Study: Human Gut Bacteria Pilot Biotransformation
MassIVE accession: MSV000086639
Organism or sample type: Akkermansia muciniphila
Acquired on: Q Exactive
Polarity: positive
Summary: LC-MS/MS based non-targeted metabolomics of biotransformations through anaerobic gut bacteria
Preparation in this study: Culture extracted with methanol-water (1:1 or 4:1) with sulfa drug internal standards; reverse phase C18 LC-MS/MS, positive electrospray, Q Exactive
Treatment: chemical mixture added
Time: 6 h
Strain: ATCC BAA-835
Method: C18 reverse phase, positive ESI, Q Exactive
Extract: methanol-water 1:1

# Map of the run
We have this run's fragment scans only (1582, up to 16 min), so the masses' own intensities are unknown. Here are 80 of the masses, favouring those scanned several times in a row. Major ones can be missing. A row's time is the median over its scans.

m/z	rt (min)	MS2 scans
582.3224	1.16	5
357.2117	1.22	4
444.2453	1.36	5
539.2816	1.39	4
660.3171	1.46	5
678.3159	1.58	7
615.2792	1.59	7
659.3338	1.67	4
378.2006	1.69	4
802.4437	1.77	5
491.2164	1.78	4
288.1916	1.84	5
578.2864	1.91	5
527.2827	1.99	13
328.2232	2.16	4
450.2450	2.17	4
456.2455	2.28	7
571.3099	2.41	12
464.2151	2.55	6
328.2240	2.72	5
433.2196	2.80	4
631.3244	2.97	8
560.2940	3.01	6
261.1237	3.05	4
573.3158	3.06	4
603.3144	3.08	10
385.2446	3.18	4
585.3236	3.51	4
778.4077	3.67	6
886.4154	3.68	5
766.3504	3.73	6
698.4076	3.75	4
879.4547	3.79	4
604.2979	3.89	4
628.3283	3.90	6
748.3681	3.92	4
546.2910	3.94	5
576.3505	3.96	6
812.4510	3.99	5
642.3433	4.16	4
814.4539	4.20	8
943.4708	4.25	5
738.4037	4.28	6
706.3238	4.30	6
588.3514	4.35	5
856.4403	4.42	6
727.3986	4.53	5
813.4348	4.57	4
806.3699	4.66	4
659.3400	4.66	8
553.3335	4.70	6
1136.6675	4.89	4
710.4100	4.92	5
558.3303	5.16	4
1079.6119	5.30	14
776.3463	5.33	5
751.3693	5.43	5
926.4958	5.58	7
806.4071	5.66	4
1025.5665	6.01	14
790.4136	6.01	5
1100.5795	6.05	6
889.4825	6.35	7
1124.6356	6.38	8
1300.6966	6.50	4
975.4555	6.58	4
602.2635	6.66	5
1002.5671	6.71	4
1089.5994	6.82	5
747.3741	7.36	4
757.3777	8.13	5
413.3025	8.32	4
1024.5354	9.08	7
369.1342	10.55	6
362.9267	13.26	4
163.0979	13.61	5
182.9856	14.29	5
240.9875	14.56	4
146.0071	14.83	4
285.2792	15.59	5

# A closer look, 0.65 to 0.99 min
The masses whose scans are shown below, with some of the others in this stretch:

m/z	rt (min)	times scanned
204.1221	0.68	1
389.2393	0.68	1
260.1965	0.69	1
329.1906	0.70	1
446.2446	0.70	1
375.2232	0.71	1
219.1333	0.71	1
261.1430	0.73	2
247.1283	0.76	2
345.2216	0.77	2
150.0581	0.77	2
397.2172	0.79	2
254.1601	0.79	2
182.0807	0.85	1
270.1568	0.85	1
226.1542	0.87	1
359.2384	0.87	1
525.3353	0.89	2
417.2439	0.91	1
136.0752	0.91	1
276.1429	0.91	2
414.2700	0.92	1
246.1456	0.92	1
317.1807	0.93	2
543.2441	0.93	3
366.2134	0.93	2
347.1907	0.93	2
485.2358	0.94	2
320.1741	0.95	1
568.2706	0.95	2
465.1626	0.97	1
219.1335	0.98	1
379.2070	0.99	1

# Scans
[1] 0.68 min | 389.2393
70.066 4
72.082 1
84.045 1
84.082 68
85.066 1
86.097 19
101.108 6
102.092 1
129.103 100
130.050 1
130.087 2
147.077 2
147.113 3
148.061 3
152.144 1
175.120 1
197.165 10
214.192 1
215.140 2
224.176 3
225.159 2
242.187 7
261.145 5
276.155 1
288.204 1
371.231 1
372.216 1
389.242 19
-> Tentatively Lys-Ile-Glu, CCC(C)C(NC(=O)C(N)CCCCN)C(=O)NC(CCC(=O)O)C(=O)O or a related isomer (C17H32N4O6, [M+H]+).
Annotated peaks: 84.082: C5H10N+; 86.097: C5H12N+; 101.108: C5H13N2+; 129.103: C6H13N2O+; 197.165: C11H21N2O+; 242.187: C12H24N3O2+; 261.145: C11H21N2O5+; 389.242: C17H33N4O6+ (precursor)
Structure candidates for C17H32N4O6 [M+H]+, most likely first: Lys-Ile-Glu, CCC(C)C(NC(=O)C(N)CCCCN)C(=O)NC(CCC(=O)O)C(=O)O: 0.30; Lys-Leu-Glu, CC(C)CC(NC(=O)C(N)CCCCN)C(=O)NC(CCC(=O)O)C(=O)O: 0.11; something else: 0.59

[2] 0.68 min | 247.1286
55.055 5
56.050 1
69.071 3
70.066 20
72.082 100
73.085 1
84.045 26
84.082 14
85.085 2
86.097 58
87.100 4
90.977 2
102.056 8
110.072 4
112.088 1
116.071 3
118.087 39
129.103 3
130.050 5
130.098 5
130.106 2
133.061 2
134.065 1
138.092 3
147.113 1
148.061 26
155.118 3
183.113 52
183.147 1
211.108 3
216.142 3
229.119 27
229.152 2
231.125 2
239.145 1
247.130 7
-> Tentatively H-glu-val-oh, CC(C)C(NC(=O)C(N)CCC(=O)O)C(=O)O or a related isomer (C10H18N2O5, [M+H]+).
Annotated peaks: 55.055: C4H7+; 70.066: C4H8N+; 72.082: C4H10N+; 84.045: C4H6NO+; 84.082: C5H10N+; 86.097: C5H12N+; 102.056: C4H8NO2+; 118.087: C5H12NO2+; 130.050: C5H8NO3+; 148.061: C5H10NO4+; 183.113: C9H15N2O2+; 229.119: C10H17N2O4+; 247.130: C10H19N2O5+ (precursor)
Structure candidates for C10H18N2O5 [M+H]+, most likely first: H-glu-val-oh, CC(C)C(NC(=O)C(N)CCC(=O)O)C(=O)O: 0.42; gamma-glutamylvaline, CC(C)C(NC(=O)CCC(N)C(=O)O)C(=O)O: 0.11; something else: 0.47

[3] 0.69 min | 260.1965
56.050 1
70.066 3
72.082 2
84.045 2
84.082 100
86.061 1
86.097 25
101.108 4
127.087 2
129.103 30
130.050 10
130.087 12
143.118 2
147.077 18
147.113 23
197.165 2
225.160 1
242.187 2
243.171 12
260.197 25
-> Tentatively H-Lys-Leu-OH, CC(C)CC(NC(=O)C(N)CCCCN)C(=O)O or a related isomer (C12H25N3O3, [M+H]+). Class: Carboxylic acids and derivatives.
Annotated peaks: 84.082: C5H10N+; 86.097: C5H12N+; 101.108: C5H13N2+; 129.103: C6H13N2O+; 130.050: C5H8NO3+; 130.087: C6H12NO2+; 147.077: C5H11N2O3+; 147.113: C6H15N2O2+; 243.171: C12H23N2O3+; 260.197: C12H26N3O3+ (precursor)

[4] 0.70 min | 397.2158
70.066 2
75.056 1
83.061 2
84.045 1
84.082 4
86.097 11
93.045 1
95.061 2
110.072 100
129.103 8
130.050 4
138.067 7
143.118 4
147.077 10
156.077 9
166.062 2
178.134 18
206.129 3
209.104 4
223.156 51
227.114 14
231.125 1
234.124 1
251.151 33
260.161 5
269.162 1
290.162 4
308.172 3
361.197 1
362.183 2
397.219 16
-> Ion formula probably C15H30N6NaO5+. This ion alone may not settle the call.
Annotated peaks: 84.082: C5H10N+; 86.097: C5H12N+; 110.072: C5H8N3+; 129.103: C6H13N2O+; 138.067: C6H8N3O+; 147.077: C5H11N2O3+; 156.077: C6H10N3O2+; 178.134: C10H16N3+; 227.114: C9H15N4O3+; 251.151: C12H19N4O2+; 397.219: C15H30N6NaO5+ (precursor)

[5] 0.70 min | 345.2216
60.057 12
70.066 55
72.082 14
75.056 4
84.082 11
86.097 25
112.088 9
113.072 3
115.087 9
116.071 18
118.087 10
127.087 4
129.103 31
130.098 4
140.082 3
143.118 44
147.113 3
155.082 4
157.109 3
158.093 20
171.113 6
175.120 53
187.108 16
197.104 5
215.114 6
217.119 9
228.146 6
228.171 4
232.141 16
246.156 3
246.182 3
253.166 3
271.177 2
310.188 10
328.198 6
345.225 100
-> Tentatively Gly-Ile-Arg, CCC(C)C(NC(=O)CN)C(=O)NC(CCCN=C(N)N)C(=O)O or a related isomer (C14H28N6O4, [M+H]+).
Annotated peaks: 70.066: C4H8N+; 72.082: C4H10N+; 75.056: C2H7N2O+; 84.082: C5H10N+; 86.097: C5H12N+; 112.088: C5H10N3+; 113.072: C5H9N2O+; 115.087: C5H11N2O+; 116.071: C5H10NO2+; 118.087: C5H12NO2+; 127.087: C6H11N2O+; 129.103: C6H13N2O+; 130.098: C5H12N3O+; 140.082: C6H10N3O+; 143.118: C7H15N2O+; 147.113: C6H15N2O2+; 155.082: C7H11N2O2+; 157.109: C6H13N4O+; 158.093: C6H12N3O2+; 171.113: C8H15N2O2+; 175.120: C6H15N4O2+; 187.108: C8H15N2O3+; 197.104: C8H13N4O2+; 215.114: C8H15N4O3+; 217.119: C9H17N2O4+; 228.146: C9H18N5O2+; 228.171: C11H22N3O2+; 232.141: C8H18N5O3+; 246.156: C9H20N5O3+; 246.182: C11H24N3O3+; 253.166: C12H21N4O2+; 271.177: C12H23N4O3+; 310.188: C14H24N5O3+; 328.198: C14H26N5O4+; 345.225: C14H29N6O4+ (precursor)

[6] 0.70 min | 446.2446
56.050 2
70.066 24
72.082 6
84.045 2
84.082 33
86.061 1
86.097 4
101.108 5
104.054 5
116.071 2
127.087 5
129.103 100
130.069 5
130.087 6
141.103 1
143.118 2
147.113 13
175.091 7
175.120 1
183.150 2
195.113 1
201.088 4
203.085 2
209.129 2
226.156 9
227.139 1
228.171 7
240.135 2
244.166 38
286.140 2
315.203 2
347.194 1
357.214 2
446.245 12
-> C19H36N5O5S+; most likely C19H35N5O5S as [M+H]+. No structure assigned. This scan alone may not settle the call.
Annotated peaks: 70.066: C4H8N+; 72.082: C4H10N+; 84.082: C5H10N+; 86.097: C5H12N+; 101.108: C5H13N2+; 104.054: C4H10NS+; 127.087: C6H11N2O+; 129.103: C6H13N2O+; 130.069: C6H12NS+; 130.087: C6H12NO2+; 147.113: C6H15N2O2+; 175.091: C7H15N2OS+; 201.088: C8H13N2O4+; 226.156: C11H20N3O2+; 228.171: C11H22N3O2+; 244.166: C11H22N3O3+; 446.245: C19H36N5O5S+ (precursor)

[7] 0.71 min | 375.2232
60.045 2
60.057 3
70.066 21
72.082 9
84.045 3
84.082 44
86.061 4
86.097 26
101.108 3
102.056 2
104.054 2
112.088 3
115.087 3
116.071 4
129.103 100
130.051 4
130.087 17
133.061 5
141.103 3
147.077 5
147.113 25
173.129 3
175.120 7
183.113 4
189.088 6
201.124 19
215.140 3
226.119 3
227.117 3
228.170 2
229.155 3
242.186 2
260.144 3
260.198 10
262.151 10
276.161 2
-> Tentatively aspartylisoleucyllysine, CCC(C)C(NC(=O)C(N)CC(=O)O)C(=O)NC(CCCCN)C(=O)O or a related isomer (C16H30N4O6, [M+H]+).
Annotated peaks: 70.066: C4H8N+; 72.082: C4H10N+; 84.082: C5H10N+; 86.061: C4H8NO+; 86.097: C5H12N+; 129.103: C6H13N2O+; 130.051: C5H8NO3+; 130.087: C6H12NO2+; 133.061: C4H9N2O3+; 147.077: C5H11N2O3+; 147.113: C6H15N2O2+; 175.120: C6H15N4O2+; 189.088: C7H13N2O4+; 201.124: C9H17N2O3+; 260.198: C12H26N3O3+

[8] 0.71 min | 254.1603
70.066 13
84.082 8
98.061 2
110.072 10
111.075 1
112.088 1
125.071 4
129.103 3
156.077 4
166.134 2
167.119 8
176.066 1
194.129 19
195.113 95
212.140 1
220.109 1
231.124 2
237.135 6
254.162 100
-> Tentatively Verpacamide A, NC(N)=NCCCC1NC(=O)C2CCCN2C1=O or a related isomer (C11H19N5O2, [M+H]+). Class: Carboxylic acids and derivatives.
Annotated peaks: 70.066: C4H8N+; 84.082: C5H10N+; 110.072: C5H8N3+; 156.077: C6H10N3O2+; 167.119: C9H15N2O+; 194.129: C10H16N3O+; 195.113: C10H15N2O2+; 237.135: C11H17N4O2+; 254.162: C11H20N5O2+ (precursor)

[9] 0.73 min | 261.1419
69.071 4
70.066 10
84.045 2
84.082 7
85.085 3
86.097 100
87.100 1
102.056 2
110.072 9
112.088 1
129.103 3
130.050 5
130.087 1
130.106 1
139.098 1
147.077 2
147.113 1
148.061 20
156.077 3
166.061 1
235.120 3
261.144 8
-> Tentatively Isoleucylglutamate, CCC(C)C(N)C(=O)NC(CCC(=O)O)C(=O)O or a related isomer (C11H20N2O5, [M+H]+).
Annotated peaks: 70.066: C4H8N+; 84.082: C5H10N+; 86.097: C5H12N+; 130.050: C5H8NO3+; 148.061: C5H10NO4+; 261.144: C11H21N2O5+ (precursor)

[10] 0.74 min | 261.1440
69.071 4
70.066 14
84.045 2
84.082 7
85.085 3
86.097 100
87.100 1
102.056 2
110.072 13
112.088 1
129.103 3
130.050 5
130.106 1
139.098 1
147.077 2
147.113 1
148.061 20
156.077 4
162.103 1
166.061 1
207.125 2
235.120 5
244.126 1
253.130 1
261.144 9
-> Tentatively Isoleucylglutamate, CCC(C)C(N)C(=O)NC(CCC(=O)O)C(=O)O or a related isomer (C11H20N2O5, [M+H]+).
Annotated peaks: 70.066: C4H8N+; 84.082: C5H10N+; 86.097: C5H12N+; 130.050: C5H8NO3+; 148.061: C5H10NO4+; 261.144: C11H21N2O5+ (precursor)

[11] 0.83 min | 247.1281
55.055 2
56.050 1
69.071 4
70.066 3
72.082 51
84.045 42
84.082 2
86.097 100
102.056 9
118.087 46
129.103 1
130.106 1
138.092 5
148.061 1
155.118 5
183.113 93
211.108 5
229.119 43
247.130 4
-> Tentatively H-glu-val-oh, CC(C)C(NC(=O)C(N)CCC(=O)O)C(=O)O or a related isomer (C10H18N2O5, [M+H]+). Class: Carboxylic acids and derivatives.
Annotated peaks: 72.082: C4H10N+; 84.045: C4H6NO+; 86.097: C5H12N+; 102.056: C4H8NO2+; 118.087: C5H12NO2+; 138.092: C8H12NO+; 155.118: C8H15N2O+; 183.113: C9H15N2O2+; 211.108: C10H15N2O3+; 229.119: C10H17N2O4+; 247.130: C10H19N2O5+ (precursor)

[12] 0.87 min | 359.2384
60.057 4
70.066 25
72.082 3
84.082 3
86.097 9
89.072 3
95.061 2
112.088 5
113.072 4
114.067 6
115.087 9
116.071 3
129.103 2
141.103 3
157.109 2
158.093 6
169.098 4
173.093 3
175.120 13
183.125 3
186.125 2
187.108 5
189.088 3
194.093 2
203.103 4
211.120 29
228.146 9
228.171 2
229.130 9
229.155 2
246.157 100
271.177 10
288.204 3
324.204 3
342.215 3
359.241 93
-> Tentatively alanylisoleucylarginine, CCC(C)C(NC(=O)C(C)N)C(=O)NC(CCCN=C(N)N)C(=O)O or a related isomer (C15H30N6O4, [M+H]+).
Annotated peaks: 70.066: C4H8N+; 86.097: C5H12N+; 112.088: C5H10N3+; 113.072: C5H9N2O+; 114.067: C4H8N3O+; 115.087: C5H11N2O+; 158.093: C6H12N3O2+; 175.120: C6H15N4O2+; 187.108: C8H15N2O3+; 203.103: C8H15N2O4+; 211.120: C9H15N4O2+; 228.146: C9H18N5O2+; 229.130: C9H17N4O3+; 246.157: C9H20N5O3+; 271.177: C12H23N4O3+; 359.241: C15H31N6O4+ (precursor)

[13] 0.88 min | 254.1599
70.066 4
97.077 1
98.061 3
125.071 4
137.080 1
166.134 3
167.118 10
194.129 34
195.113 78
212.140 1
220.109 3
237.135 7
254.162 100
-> Tentatively Verpacamide A, NC(N)=NCCCC1NC(=O)C2CCCN2C1=O or a related isomer (C11H19N5O2, [M+H]+).
Annotated peaks: 70.066: C4H8N+; 125.071: C6H9N2O+; 166.134: C9H16N3+; 167.118: C9H15N2O+; 194.129: C10H16N3O+; 195.113: C10H15N2O2+; 237.135: C11H17N4O2+; 254.162: C11H20N5O2+ (precursor)

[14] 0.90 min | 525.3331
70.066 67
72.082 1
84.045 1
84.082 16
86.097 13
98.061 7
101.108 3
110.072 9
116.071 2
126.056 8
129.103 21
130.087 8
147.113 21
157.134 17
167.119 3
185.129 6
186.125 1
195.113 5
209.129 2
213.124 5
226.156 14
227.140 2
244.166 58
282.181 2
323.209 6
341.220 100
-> Low-mass fragments fit 86.097 C5H12N+, 84.082 C5H10N+, 70.066 C4H8N+. Possible markers: 84.082 (lysine or pipecolate immonium), 70.066 (proline immonium). Tentative formulas, best first: C31H45N2O5+ 0.16.

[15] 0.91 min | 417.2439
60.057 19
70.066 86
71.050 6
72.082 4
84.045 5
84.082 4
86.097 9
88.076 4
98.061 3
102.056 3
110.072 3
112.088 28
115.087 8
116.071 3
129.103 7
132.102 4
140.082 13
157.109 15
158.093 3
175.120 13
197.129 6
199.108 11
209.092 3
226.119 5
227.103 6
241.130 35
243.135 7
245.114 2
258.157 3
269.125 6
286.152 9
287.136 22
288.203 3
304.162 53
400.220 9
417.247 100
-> Tentatively Arg-Glu-Ile, CCC(C)C(NC(=O)C(CCC(=O)O)NC(=O)C(N)CCCN=C(N)N)C(=O)O or a related isomer (C17H32N6O6, [M+H]+).
Annotated peaks: 70.066: C4H8N+; 71.050: C4H7O+; 72.082: C4H10N+; 84.045: C4H6NO+; 84.082: C5H10N+; 86.097: C5H12N+; 88.076: C4H10NO+; 112.088: C5H10N3+; 115.087: C5H11N2O+; 129.103: C6H13N2O+; 132.102: C6H14NO2+; 140.082: C6H10N3O+; 157.109: C6H13N4O+; 175.120: C6H15N4O2+; 197.129: C10H17N2O2+; 199.108: C9H15N2O3+; 226.119: C10H16N3O3+; 227.103: C10H15N2O4+; 241.130: C10H17N4O3+; 269.125: C11H17N4O4+; 286.152: C11H20N5O4+; 287.136: C11H19N4O5+; 304.162: C11H22N5O5+; 400.220: C17H30N5O6+; 417.247: C17H33N6O6+ (precursor)
Structure candidates for C17H32N6O6 [M+H]+, most likely first: Arg-Glu-Ile, CCC(C)C(NC(=O)C(CCC(=O)O)NC(=O)C(N)CCCN=C(N)N)C(=O)O: 0.18; Arg-Glu-Leu, CC(C)CC(NC(=O)C(CCC(=O)O)NC(=O)C(N)CCCN=C(N)N)C(=O)O: 0.11; something else: 0.71

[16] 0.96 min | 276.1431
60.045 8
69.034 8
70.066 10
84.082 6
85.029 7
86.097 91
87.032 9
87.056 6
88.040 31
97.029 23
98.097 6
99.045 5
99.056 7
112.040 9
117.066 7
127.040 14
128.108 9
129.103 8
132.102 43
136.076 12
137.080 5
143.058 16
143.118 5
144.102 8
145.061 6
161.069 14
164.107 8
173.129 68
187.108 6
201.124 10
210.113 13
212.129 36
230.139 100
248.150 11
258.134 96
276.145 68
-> Ion formula probably C11H19N5NaO2+. Class: Carboxylic acids and derivatives. This ion alone may not settle the call.
Annotated peaks: 60.045: C2H6NO+; 69.034: C4H5O+; 70.066: C4H8N+; 84.082: C5H10N+; 85.029: C4H5O2+; 86.097: C5H12N+; 87.056: C3H7N2O+; 88.040: C3H6NO2+; 97.029: C5H5O2+; 98.097: C6H12N+; 99.045: C5H7O2+; 99.056: C4H7N2O+; 112.040: C5H6NO2+; 117.066: C4H9N2O2+; 127.040: C7H6NNa+•; 128.108: C7H14NO+; 129.103: C6H13N2O+; 132.102: C6H14NO2+; 136.076: C8H10NO+; 143.118: C7H15N2O+; 144.102: C7H14NO2+; 161.069: C7H10N2NaO+; 173.129: C8H17N2O2+; 210.113: C9H14N4O2+•; 212.129: C9H16N4O2+•; 230.139: C10H17N5Na+; 248.150: C10H19N5NaO+; 258.134: C11H17N5NaO+; 276.145: C11H19N5NaO2+ (precursor)

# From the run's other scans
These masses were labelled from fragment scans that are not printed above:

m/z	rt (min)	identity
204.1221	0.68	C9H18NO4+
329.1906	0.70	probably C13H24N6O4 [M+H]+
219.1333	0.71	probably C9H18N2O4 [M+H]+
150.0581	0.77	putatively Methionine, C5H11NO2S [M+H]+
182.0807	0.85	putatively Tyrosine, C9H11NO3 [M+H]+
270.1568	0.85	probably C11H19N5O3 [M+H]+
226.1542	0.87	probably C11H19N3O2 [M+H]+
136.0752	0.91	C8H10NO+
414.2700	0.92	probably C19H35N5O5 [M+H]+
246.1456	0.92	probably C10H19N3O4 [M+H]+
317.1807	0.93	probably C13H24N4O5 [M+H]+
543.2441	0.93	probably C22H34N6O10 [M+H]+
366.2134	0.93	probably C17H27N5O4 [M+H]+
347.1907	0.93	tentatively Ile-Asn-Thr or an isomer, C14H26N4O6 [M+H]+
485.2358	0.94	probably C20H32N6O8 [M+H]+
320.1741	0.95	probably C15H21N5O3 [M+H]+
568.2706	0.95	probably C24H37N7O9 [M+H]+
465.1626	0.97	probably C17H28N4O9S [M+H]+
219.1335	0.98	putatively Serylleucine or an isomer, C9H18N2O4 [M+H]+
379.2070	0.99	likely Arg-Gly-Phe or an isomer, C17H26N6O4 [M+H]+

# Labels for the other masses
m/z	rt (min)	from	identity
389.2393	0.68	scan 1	tentatively Lys-Ile-Glu or an isomer, C17H32N4O6 [M+H]+
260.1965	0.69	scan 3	tentatively H-Lys-Leu-OH or an isomer, C12H25N3O3 [M+H]+
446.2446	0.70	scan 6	probably C19H35N5O5S [M+H]+
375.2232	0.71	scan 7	tentatively aspartylisoleucyllysine or an isomer, C16H30N4O6 [M+H]+
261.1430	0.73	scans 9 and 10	tentatively Isoleucylglutamate or an isomer, C11H20N2O5 [M+H]+
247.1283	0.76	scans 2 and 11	tentatively H-glu-val-oh or an isomer, C10H18N2O5 [M+H]+
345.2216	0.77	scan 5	tentatively Gly-Ile-Arg or an isomer, C14H28N6O4 [M+H]+
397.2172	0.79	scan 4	tentatively C15H30N6NaO5+
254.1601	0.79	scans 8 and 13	tentatively Verpacamide A or an isomer, C11H19N5O2 [M+H]+
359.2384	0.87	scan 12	tentatively alanylisoleucylarginine or an isomer, C15H30N6O4 [M+H]+
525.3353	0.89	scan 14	unassigned
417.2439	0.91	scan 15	tentatively Arg-Glu-Ile or an isomer, C17H32N6O6 [M+H]+
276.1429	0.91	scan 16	tentatively C11H19N5NaO2+